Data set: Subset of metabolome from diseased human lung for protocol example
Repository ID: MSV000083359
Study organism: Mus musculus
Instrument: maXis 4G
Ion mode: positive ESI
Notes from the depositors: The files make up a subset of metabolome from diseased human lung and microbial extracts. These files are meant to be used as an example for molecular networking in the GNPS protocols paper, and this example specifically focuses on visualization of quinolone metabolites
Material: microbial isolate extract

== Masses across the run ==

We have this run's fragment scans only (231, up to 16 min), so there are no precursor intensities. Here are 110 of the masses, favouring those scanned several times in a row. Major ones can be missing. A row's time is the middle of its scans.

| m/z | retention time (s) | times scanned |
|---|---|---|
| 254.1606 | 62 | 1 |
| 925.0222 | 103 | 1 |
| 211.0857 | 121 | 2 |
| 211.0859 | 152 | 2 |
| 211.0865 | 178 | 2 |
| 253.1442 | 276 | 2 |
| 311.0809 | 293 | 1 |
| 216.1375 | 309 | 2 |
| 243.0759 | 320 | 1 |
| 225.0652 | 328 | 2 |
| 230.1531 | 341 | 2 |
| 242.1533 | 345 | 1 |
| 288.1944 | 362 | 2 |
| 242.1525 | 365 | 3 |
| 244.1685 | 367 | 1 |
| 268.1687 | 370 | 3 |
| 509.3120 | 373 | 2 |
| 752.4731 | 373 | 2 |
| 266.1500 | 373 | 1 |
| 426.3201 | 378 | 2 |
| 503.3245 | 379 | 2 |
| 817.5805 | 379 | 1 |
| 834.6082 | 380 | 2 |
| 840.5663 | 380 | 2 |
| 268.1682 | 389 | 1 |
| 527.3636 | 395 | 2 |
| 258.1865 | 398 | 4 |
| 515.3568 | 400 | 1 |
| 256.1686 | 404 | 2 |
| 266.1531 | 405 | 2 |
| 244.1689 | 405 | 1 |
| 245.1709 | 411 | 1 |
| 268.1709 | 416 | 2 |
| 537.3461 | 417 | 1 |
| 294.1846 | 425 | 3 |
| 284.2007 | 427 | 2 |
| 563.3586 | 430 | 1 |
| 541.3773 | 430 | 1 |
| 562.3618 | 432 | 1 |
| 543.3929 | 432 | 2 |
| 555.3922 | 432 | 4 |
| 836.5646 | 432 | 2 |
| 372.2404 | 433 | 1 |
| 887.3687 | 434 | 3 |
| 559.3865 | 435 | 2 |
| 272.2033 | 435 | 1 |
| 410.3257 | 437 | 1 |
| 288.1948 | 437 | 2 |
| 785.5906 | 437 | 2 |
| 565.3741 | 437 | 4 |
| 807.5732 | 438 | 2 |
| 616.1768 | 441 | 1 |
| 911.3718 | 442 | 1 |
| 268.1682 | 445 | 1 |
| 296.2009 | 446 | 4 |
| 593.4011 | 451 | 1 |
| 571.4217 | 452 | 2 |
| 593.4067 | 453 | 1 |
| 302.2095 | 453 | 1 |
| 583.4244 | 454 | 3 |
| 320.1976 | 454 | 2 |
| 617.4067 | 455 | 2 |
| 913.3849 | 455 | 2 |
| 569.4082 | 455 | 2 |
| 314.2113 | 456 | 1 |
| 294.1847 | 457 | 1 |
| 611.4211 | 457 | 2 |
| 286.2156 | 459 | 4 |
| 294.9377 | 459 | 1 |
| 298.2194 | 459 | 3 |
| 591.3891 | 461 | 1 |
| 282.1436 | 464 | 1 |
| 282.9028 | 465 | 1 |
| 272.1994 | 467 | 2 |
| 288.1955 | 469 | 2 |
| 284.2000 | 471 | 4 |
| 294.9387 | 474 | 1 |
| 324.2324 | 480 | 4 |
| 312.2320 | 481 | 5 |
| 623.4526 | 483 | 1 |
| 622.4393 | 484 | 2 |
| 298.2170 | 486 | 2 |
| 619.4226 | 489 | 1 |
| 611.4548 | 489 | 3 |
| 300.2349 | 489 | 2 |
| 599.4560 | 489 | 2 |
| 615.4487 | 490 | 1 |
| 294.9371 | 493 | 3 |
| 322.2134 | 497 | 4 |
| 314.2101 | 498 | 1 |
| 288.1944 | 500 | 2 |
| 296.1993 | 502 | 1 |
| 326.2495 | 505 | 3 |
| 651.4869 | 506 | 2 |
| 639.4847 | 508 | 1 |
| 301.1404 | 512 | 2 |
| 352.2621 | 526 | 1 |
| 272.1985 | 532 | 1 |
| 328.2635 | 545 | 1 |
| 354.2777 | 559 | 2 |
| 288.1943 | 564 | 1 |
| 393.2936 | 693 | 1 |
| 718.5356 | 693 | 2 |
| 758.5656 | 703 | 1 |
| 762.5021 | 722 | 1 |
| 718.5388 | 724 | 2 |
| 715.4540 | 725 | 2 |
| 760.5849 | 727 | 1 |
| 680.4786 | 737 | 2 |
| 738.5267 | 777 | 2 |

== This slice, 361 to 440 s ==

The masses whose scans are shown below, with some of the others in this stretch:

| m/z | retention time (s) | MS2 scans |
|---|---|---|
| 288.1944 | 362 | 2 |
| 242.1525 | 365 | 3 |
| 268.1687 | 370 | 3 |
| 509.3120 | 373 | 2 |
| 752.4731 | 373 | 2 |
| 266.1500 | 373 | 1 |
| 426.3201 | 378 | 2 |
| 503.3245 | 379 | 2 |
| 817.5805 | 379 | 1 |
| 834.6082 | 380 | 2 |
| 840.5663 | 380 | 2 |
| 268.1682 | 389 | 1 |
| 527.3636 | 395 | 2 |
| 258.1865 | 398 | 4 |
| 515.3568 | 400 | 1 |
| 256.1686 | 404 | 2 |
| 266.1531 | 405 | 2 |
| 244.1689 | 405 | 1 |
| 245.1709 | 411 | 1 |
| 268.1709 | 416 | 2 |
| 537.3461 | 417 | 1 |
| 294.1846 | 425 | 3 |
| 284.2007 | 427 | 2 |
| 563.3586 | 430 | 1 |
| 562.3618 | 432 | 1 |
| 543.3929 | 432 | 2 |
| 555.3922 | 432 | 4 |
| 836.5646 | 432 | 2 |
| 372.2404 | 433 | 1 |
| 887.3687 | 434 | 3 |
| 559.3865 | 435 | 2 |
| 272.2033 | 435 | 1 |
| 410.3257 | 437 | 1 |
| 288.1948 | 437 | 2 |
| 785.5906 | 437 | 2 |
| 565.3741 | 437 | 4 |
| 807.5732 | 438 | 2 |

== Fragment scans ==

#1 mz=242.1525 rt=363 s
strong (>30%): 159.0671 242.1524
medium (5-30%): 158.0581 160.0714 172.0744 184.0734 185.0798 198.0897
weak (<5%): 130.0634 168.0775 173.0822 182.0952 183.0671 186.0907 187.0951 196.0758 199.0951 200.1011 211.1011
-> Ion formula C16H20NO+; adduct and structure open. Likely class: Quinolines and derivatives.
Peaks:
  m/z 130.0634 C9H8N+
  m/z 158.0581 C10H8NO+ (loss of C6H12)
  m/z 172.0744 C11H10NO+ (loss of C5H10)
  m/z 186.0907 C12H12NO+ (loss of C4H8)
  m/z 198.0897 C13H12NO+ (loss of C3H8)
  m/z 242.1524 C16H20NO+ (precursor)

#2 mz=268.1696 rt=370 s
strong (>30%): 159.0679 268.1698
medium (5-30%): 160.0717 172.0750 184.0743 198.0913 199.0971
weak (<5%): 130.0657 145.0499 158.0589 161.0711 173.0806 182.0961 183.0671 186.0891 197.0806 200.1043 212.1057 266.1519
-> Ion formula C18H22NO+; adduct and structure open. Likely class: Quinolines and derivatives.
Peaks:
  m/z 158.0589 C10H8NO+
  m/z 172.0750 C11H10NO+ (loss of C7H12)
  m/z 198.0913 C13H12NO+ (loss of C5H10)
  m/z 199.0971 C13H13NO+•
  m/z 268.1698 C18H22NO+ (precursor)

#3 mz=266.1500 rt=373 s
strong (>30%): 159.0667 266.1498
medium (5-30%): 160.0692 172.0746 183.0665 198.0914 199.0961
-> [M+Na]+ of C16H21NO, probably HHQ, CCCCCCCc1cc(=O)c2ccccc2[nH]1. Another ion of the same compound would help confirm this.
Peaks:
  m/z 172.0746 C11H10NO+ (loss of C5H11Na)
  m/z 266.1498 C16H21NNaO+ (precursor)

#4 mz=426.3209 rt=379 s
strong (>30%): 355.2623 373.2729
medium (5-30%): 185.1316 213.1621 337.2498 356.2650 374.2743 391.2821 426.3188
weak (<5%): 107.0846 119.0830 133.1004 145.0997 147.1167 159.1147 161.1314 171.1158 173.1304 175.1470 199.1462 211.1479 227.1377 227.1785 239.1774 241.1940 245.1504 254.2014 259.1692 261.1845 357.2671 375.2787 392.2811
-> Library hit: cholic acid; C24H40O5; [M+NH4]+; CC(CCC(=O)O)C1CCC2C3C(O)CC4CC(O)CCC4(C)C3CC(O)C12C.
Peaks:
  m/z 107.0846 C8H11+
  m/z 133.1004 C10H13+
  m/z 145.0997 C11H13+
  m/z 147.1167 C11H15+
  m/z 161.1314 C12H17+
  m/z 171.1158 C13H15+
  m/z 173.1304 C13H17+
  m/z 185.1316 C14H17+
  m/z 199.1462 C15H19+
  m/z 213.1621 C16H21+
  m/z 227.1785 C17H23+
  m/z 337.2498 C24H33O+
  m/z 355.2623 C24H35O2+
  m/z 373.2729 C24H37O3+ (loss of 2 H2O + NH3)
  m/z 391.2821 C24H39O4+ (loss of H2O + NH3)
  m/z 426.3188 C24H44NO5+ (precursor)

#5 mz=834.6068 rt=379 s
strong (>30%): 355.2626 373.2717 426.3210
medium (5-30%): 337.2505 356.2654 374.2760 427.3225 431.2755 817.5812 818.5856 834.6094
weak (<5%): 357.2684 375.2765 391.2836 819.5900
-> Appears at about the same time as scan 4, and together they fit one molecule, C24H40O5, as [M+NH4]+ there and [2M+NH4]+ here. So this ion is probably C48H84NO10+.
Peaks:
  m/z 337.2505 C24H33O+
  m/z 355.2626 C24H35O2+
  m/z 373.2717 C24H37O3+
  m/z 426.3210 C24H44NO5+
  m/z 431.2755 C26H39O5+
  m/z 817.5812 C48H81O10+ (loss of NH3)
  m/z 818.5856 C48H82O10+•
  m/z 834.6094 C48H84NO10+ (precursor)

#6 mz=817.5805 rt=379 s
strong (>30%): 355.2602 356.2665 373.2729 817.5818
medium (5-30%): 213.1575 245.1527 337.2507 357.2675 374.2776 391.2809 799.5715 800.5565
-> Elutes with scan 4, and the two masses fit one molecule, C24H40O5, as [M+NH4]+ there and [2M+H]+ here. That would make the ion C48H81O10+.
Peaks:
  m/z 245.1527 C16H21O2+
  m/z 337.2507 C24H33O+
  m/z 355.2602 C24H35O2+
  m/z 373.2729 C24H37O3+
  m/z 391.2809 C24H39O4+
  m/z 799.5715 C48H79O9+ (loss of H2O)
  m/z 817.5818 C48H81O10+ (precursor)

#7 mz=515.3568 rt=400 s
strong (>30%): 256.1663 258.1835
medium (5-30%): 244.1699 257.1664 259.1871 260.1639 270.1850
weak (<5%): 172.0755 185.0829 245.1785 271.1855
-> Ion formula C34H47N2O2+; adduct and structure open.
Peaks:
  m/z 244.1699 C16H22NO+
  m/z 258.1835 C17H24NO+
  m/z 260.1639 C16H22NO2+
  m/z 270.1850 C18H24NO+

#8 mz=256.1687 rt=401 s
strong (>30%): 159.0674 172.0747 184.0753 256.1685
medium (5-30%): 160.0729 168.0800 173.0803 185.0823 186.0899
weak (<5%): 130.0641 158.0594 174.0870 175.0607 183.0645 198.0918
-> Formula only (level 4): ion C17H22NO+; adduct uncertain.
Peaks:
  m/z 130.0641 C9H8N+
  m/z 158.0594 C10H8NO+ (loss of C7H14)
  m/z 168.0800 C12H10N+ (loss of C5H12O)
  m/z 172.0747 C11H10NO+ (loss of C6H12)
  m/z 184.0753 C12H10NO+ (loss of C5H12)
  m/z 185.0823 C12H11NO+•
  m/z 186.0899 C12H12NO+ (loss of C5H10)
  m/z 198.0918 C13H12NO+ (loss of C4H10)
  m/z 256.1685 C17H22NO+ (precursor)

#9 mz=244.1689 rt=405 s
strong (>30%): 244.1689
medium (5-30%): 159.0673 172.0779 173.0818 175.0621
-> Tentatively HHQ, CCCCCCCc1cc(=O)c2ccccc2[nH]1 (C16H21NO, [M+H]+). Likely class: Quinolines and derivatives.
Chance of each structure for C16H21NO [M+H]+:
  HHQ, CCCCCCCc1cc(=O)c2ccccc2[nH]1: 69%
  2-(5-methylhexyl)-1H-quinolin-4-one, CC(C)CCCCc1cc(=O)c2ccccc2[nH]1: 15%
  other: 16%
Peaks:
  m/z 173.0818 C11H11NO+•
  m/z 244.1689 C16H22NO+ (precursor)

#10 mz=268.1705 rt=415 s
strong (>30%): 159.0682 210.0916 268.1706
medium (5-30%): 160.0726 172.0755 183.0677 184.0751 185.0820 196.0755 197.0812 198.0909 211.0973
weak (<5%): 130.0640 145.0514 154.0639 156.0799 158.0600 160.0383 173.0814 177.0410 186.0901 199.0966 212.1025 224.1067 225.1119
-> Level 4: C18H22NO+.
Peaks:
  m/z 130.0640 C9H8N+
  m/z 158.0600 C10H8NO+
  m/z 172.0755 C11H10NO+ (loss of C7H12)
  m/z 183.0677 C12H9NO+•
  m/z 184.0751 C12H10NO+ (loss of C6H12)
  m/z 186.0901 C12H12NO+ (loss of C6H10)
  m/z 196.0755 C13H10NO+ (loss of C5H12)
  m/z 198.0909 C13H12NO+ (loss of C5H10)
  m/z 210.0916 C14H12NO+ (loss of C4H10)
  m/z 224.1067 C15H14NO+ (loss of C3H8)
  m/z 268.1706 C18H22NO+ (precursor)

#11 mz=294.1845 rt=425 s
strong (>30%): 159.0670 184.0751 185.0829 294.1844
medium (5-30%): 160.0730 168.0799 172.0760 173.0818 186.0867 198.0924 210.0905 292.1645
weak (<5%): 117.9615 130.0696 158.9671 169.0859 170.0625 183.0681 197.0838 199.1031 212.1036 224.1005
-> Formula only (level 4): C20H23NO, [M+H]+.
Peaks:
  m/z 168.0799 C12H10N+
  m/z 172.0760 C11H10NO+
  m/z 184.0751 C12H10NO+
  m/z 185.0829 C12H11NO+•
  m/z 210.0905 C14H12NO+ (loss of C6H12)
  m/z 294.1844 C20H24NO+ (precursor)

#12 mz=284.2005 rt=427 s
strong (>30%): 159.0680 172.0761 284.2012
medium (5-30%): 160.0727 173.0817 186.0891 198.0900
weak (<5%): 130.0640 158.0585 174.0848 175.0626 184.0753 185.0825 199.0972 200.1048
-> Ion formula C19H26NO+; adduct and structure open. Likely class: Quinolines and derivatives.
Peaks:
  m/z 158.0585 C10H8NO+
  m/z 172.0761 C11H10NO+
  m/z 184.0753 C12H10NO+
  m/z 198.0900 C13H12NO+ (loss of C6H14)
  m/z 284.2012 C19H26NO+ (precursor)

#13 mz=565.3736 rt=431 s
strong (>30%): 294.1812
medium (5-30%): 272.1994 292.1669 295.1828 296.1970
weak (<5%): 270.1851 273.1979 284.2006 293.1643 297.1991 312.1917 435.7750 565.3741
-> Ion formula C36H50N2NaO2+; adduct and structure open.
Peaks:
  m/z 294.1812 C18H25NNaO+
  m/z 296.1970 C18H27NNaO+
  m/z 565.3741 C36H50N2NaO2+ (precursor)

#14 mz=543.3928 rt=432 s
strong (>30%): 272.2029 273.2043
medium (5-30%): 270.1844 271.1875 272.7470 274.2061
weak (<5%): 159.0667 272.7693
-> Best ion formula, uncertain: C36H51N2O2+. This scan alone may not settle the call.

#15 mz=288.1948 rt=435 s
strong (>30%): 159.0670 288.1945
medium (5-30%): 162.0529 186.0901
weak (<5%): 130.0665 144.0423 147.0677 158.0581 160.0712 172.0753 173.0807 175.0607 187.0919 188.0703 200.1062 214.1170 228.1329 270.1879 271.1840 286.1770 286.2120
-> Ion formula C18H26NO2+; adduct and structure open.
Peaks:
  m/z 158.0581 C10H8NO+
  m/z 172.0753 C11H10NO+
  m/z 175.0607 C10H9NO2+•
  m/z 186.0901 C12H12NO+
  m/z 200.1062 C13H14NO+ (loss of C5H12O)
  m/z 288.1945 C18H26NO2+ (precursor)

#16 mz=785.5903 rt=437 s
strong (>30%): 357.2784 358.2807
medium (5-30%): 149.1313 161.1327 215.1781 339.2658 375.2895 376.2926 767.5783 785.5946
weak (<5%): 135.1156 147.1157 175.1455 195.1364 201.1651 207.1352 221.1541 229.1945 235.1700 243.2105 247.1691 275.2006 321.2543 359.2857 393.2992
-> Ion formula C48H81O8+; adduct and structure open. Likely class: Steroids and steroid derivatives.
Peaks:
  m/z 149.1313 C11H17+
  m/z 161.1327 C12H17+
  m/z 215.1781 C16H23+
  m/z 221.1541 C14H21O2+
  m/z 339.2658 C24H35O+
  m/z 357.2784 C24H37O2+
  m/z 375.2895 C24H39O3+
  m/z 767.5783 C48H79O7+ (loss of H2O)
  m/z 785.5946 C48H81O8+ (precursor)

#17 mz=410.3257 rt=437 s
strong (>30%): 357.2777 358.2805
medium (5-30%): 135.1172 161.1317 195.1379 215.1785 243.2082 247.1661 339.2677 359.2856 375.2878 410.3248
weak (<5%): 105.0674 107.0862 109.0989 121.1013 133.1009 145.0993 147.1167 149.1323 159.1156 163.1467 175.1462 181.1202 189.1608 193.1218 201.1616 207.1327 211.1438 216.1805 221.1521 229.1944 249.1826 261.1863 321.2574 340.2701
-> [M+NH4]+ of Deoxycholic acid (C24H40O4); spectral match. CC(CCC(=O)O)C1CCC2C3CCC4CC(O)CCC4(C)C3CC(O)C12C Alternative with the same formula: ChenoDeoxyCholic acid (CC(CCC(=O)O)C1CCC2C3C(O)CC4CC(O)CCC4(C)C3CCC12C).
Peaks:
  m/z 107.0862 C8H11+
  m/z 121.1013 C9H13+
  m/z 133.1009 C10H13+
  m/z 135.1172 C10H15+
  m/z 145.0993 C11H13+
  m/z 147.1167 C11H15+
  m/z 149.1323 C11H17+
  m/z 159.1156 C12H15+
  m/z 161.1317 C12H17+
  m/z 163.1467 C12H19+
  m/z 175.1462 C13H19+
  m/z 181.1202 C11H17O2+
  m/z 195.1379 C12H19O2+
  m/z 215.1785 C16H23+
  m/z 221.1521 C14H21O2+
  m/z 321.2574 C24H33+
  m/z 339.2677 C24H35O+
  m/z 357.2777 C24H37O2+ (loss of 2 H2O + NH3)
  m/z 375.2878 C24H39O3+ (loss of H2O + NH3)
  m/z 410.3248 C24H44NO4+ (precursor)

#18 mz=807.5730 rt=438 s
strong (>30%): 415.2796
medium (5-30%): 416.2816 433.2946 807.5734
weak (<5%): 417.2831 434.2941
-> Comes out with scan 17, and the two masses fit one molecule, C24H40O4, as [M+NH4]+ there and [2M+Na]+ here. The ion is then C48H80NaO8+.
Peaks:
  m/z 433.2946 C26H41O5+
  m/z 807.5734 C48H80NaO8+ (precursor)

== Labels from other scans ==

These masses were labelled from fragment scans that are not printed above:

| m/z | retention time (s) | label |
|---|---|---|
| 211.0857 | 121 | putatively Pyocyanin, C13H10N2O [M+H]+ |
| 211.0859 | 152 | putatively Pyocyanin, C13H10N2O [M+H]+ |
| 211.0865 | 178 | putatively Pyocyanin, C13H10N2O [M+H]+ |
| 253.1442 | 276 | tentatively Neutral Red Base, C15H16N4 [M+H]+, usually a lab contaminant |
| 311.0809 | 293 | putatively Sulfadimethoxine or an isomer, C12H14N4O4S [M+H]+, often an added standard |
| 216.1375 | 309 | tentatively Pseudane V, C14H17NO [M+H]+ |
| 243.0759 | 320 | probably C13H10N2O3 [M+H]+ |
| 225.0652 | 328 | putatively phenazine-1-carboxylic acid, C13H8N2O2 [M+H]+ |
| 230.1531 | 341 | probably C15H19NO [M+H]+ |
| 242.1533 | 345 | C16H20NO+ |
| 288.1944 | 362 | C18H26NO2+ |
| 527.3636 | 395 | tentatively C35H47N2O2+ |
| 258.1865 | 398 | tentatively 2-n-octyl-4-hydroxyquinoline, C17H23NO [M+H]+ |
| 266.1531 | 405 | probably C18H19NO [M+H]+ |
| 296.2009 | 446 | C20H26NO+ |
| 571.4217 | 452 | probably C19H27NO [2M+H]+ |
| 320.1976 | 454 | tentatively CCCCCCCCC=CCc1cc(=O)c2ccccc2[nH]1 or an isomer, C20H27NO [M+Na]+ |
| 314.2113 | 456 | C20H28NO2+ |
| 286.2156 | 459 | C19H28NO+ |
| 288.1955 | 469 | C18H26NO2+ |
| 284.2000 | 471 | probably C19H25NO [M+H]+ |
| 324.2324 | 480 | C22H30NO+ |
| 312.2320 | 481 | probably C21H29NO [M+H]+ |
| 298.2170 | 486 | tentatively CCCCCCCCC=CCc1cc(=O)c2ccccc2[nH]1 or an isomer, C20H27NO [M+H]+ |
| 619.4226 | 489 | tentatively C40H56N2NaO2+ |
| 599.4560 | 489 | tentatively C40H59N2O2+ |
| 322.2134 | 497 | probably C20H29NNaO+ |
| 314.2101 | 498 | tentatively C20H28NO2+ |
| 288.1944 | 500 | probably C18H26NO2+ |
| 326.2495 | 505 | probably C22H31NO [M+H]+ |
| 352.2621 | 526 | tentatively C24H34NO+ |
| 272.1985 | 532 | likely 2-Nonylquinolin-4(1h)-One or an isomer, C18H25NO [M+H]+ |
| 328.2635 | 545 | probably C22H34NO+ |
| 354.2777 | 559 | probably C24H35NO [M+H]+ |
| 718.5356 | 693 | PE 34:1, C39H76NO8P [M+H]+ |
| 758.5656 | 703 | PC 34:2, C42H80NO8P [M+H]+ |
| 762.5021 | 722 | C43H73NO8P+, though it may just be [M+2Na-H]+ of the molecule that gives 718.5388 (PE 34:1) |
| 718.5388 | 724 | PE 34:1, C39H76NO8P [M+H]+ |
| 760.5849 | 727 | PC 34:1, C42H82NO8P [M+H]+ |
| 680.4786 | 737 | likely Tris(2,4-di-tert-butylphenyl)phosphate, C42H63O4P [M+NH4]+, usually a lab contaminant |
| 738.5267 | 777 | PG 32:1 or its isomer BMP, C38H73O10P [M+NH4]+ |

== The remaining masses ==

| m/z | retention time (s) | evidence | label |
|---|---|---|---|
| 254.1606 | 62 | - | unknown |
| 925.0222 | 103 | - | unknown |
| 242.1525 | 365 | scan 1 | C16H20NO+ |
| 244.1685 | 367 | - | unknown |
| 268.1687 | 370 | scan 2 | C18H22NO+ |
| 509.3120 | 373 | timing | probably [2M+Na]+ of the molecule that gives 266.1500 (likely HHQ) |
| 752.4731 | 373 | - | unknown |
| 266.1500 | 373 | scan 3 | likely HHQ, C16H21NO [M+Na]+ |
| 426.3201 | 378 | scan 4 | putatively cholic acid, C24H40O5 [M+NH4]+ |
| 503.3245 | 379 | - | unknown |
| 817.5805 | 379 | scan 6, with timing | probably [2M+H]+ of the molecule that gives 426.3201 (putatively cholic acid) |
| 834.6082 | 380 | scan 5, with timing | probably [2M+NH4]+ of the molecule that gives 426.3201 (putatively cholic acid) |
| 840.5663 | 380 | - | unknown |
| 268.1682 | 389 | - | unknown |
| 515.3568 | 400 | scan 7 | C34H47N2O2+ |
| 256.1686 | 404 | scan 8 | C17H22NO+ |
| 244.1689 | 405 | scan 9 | tentatively HHQ, C16H21NO [M+H]+ |
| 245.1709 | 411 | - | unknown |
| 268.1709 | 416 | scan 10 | C18H22NO+ |
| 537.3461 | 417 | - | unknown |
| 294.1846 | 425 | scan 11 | probably C20H23NO [M+H]+ |
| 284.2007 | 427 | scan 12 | C19H26NO+ |
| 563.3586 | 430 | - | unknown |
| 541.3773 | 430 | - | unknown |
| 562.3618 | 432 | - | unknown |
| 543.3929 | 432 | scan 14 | tentatively C36H51N2O2+ |
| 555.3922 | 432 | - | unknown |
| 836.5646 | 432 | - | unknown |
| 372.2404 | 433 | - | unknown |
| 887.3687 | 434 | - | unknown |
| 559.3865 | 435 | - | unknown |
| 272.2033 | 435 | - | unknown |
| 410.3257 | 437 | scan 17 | putatively Deoxycholic acid or an isomer, C24H40O4 [M+NH4]+ |
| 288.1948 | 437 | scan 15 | C18H26NO2+ |
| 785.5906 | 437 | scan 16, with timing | probably [2M+H]+ of the molecule that gives 410.3257 (putatively Deoxycholic acid or an isomer) |
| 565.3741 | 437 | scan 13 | C36H50N2NaO2+ |
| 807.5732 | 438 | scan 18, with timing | probably [2M+Na]+ of the molecule that gives 410.3257 (putatively Deoxycholic acid or an isomer) |
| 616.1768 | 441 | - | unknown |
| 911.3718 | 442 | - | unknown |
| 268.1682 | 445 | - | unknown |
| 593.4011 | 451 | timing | probably [2M+Na]+ of the molecule that gives 571.4217 (C19H27NO) |
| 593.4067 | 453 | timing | probably [2M+Na]+ of the molecule that gives 571.4217 (C19H27NO) |
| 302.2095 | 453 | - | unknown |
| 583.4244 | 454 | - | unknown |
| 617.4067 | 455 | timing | probably [2M+Na]+ of the molecule that gives 320.1976 (tentatively CCCCCCCCC=CCc1cc(=O)c2ccccc2[nH]1 or an isomer) |
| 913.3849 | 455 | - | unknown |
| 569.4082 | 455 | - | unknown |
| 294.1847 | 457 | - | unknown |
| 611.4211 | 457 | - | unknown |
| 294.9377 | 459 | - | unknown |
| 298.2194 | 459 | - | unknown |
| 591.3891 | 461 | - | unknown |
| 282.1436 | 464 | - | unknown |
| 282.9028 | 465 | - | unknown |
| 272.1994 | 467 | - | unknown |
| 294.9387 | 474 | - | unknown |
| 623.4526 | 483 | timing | probably [2M+H]+ of the molecule that gives 312.2320 (C21H29NO) |
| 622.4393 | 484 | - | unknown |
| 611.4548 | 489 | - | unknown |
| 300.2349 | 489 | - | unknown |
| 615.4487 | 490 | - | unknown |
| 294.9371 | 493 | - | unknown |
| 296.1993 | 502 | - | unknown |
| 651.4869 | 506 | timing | probably [2M+H]+ of the molecule that gives 326.2495 (C22H31NO) |
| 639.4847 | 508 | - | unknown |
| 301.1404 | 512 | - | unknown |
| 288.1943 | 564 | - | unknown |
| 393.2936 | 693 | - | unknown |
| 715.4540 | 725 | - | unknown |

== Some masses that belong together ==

- At 373 s, 2 masses probably come from one molecule, likely HHQ (C16H21NO): 266.1500 [M+Na]+ and 509.3120 [2M+Na]+.
- At 378 s, 3 masses probably come from one molecule, putatively cholic acid (C24H40O5): 426.3201 [M+NH4]+, 817.5805 [2M+H]+ and 834.6082 [2M+NH4]+.
- At 437 s, 3 masses probably come from one molecule, putatively Deoxycholic acid or an isomer (C24H40O4): 410.3257 [M+NH4]+, 785.5906 [2M+H]+ and 807.5732 [2M+Na]+.
- At 452 s, 3 masses probably come from one molecule, C19H27NO: 571.4217 [2M+H]+, 593.4011 [2M+Na]+ and 593.4067 [2M+Na]+.
- At 454 s, 2 masses probably come from one molecule, tentatively CCCCCCCCC=CCc1cc(=O)c2ccccc2[nH]1 or an isomer (C20H27NO): 320.1976 [M+Na]+ and 617.4067 [2M+Na]+.
- At 481 s, 2 masses probably come from one molecule, C21H29NO: 312.2320 [M+H]+ and 623.4526 [2M+H]+.
- At 505 s, 2 masses probably come from one molecule, C22H31NO: 326.2495 [M+H]+ and 651.4869 [2M+H]+.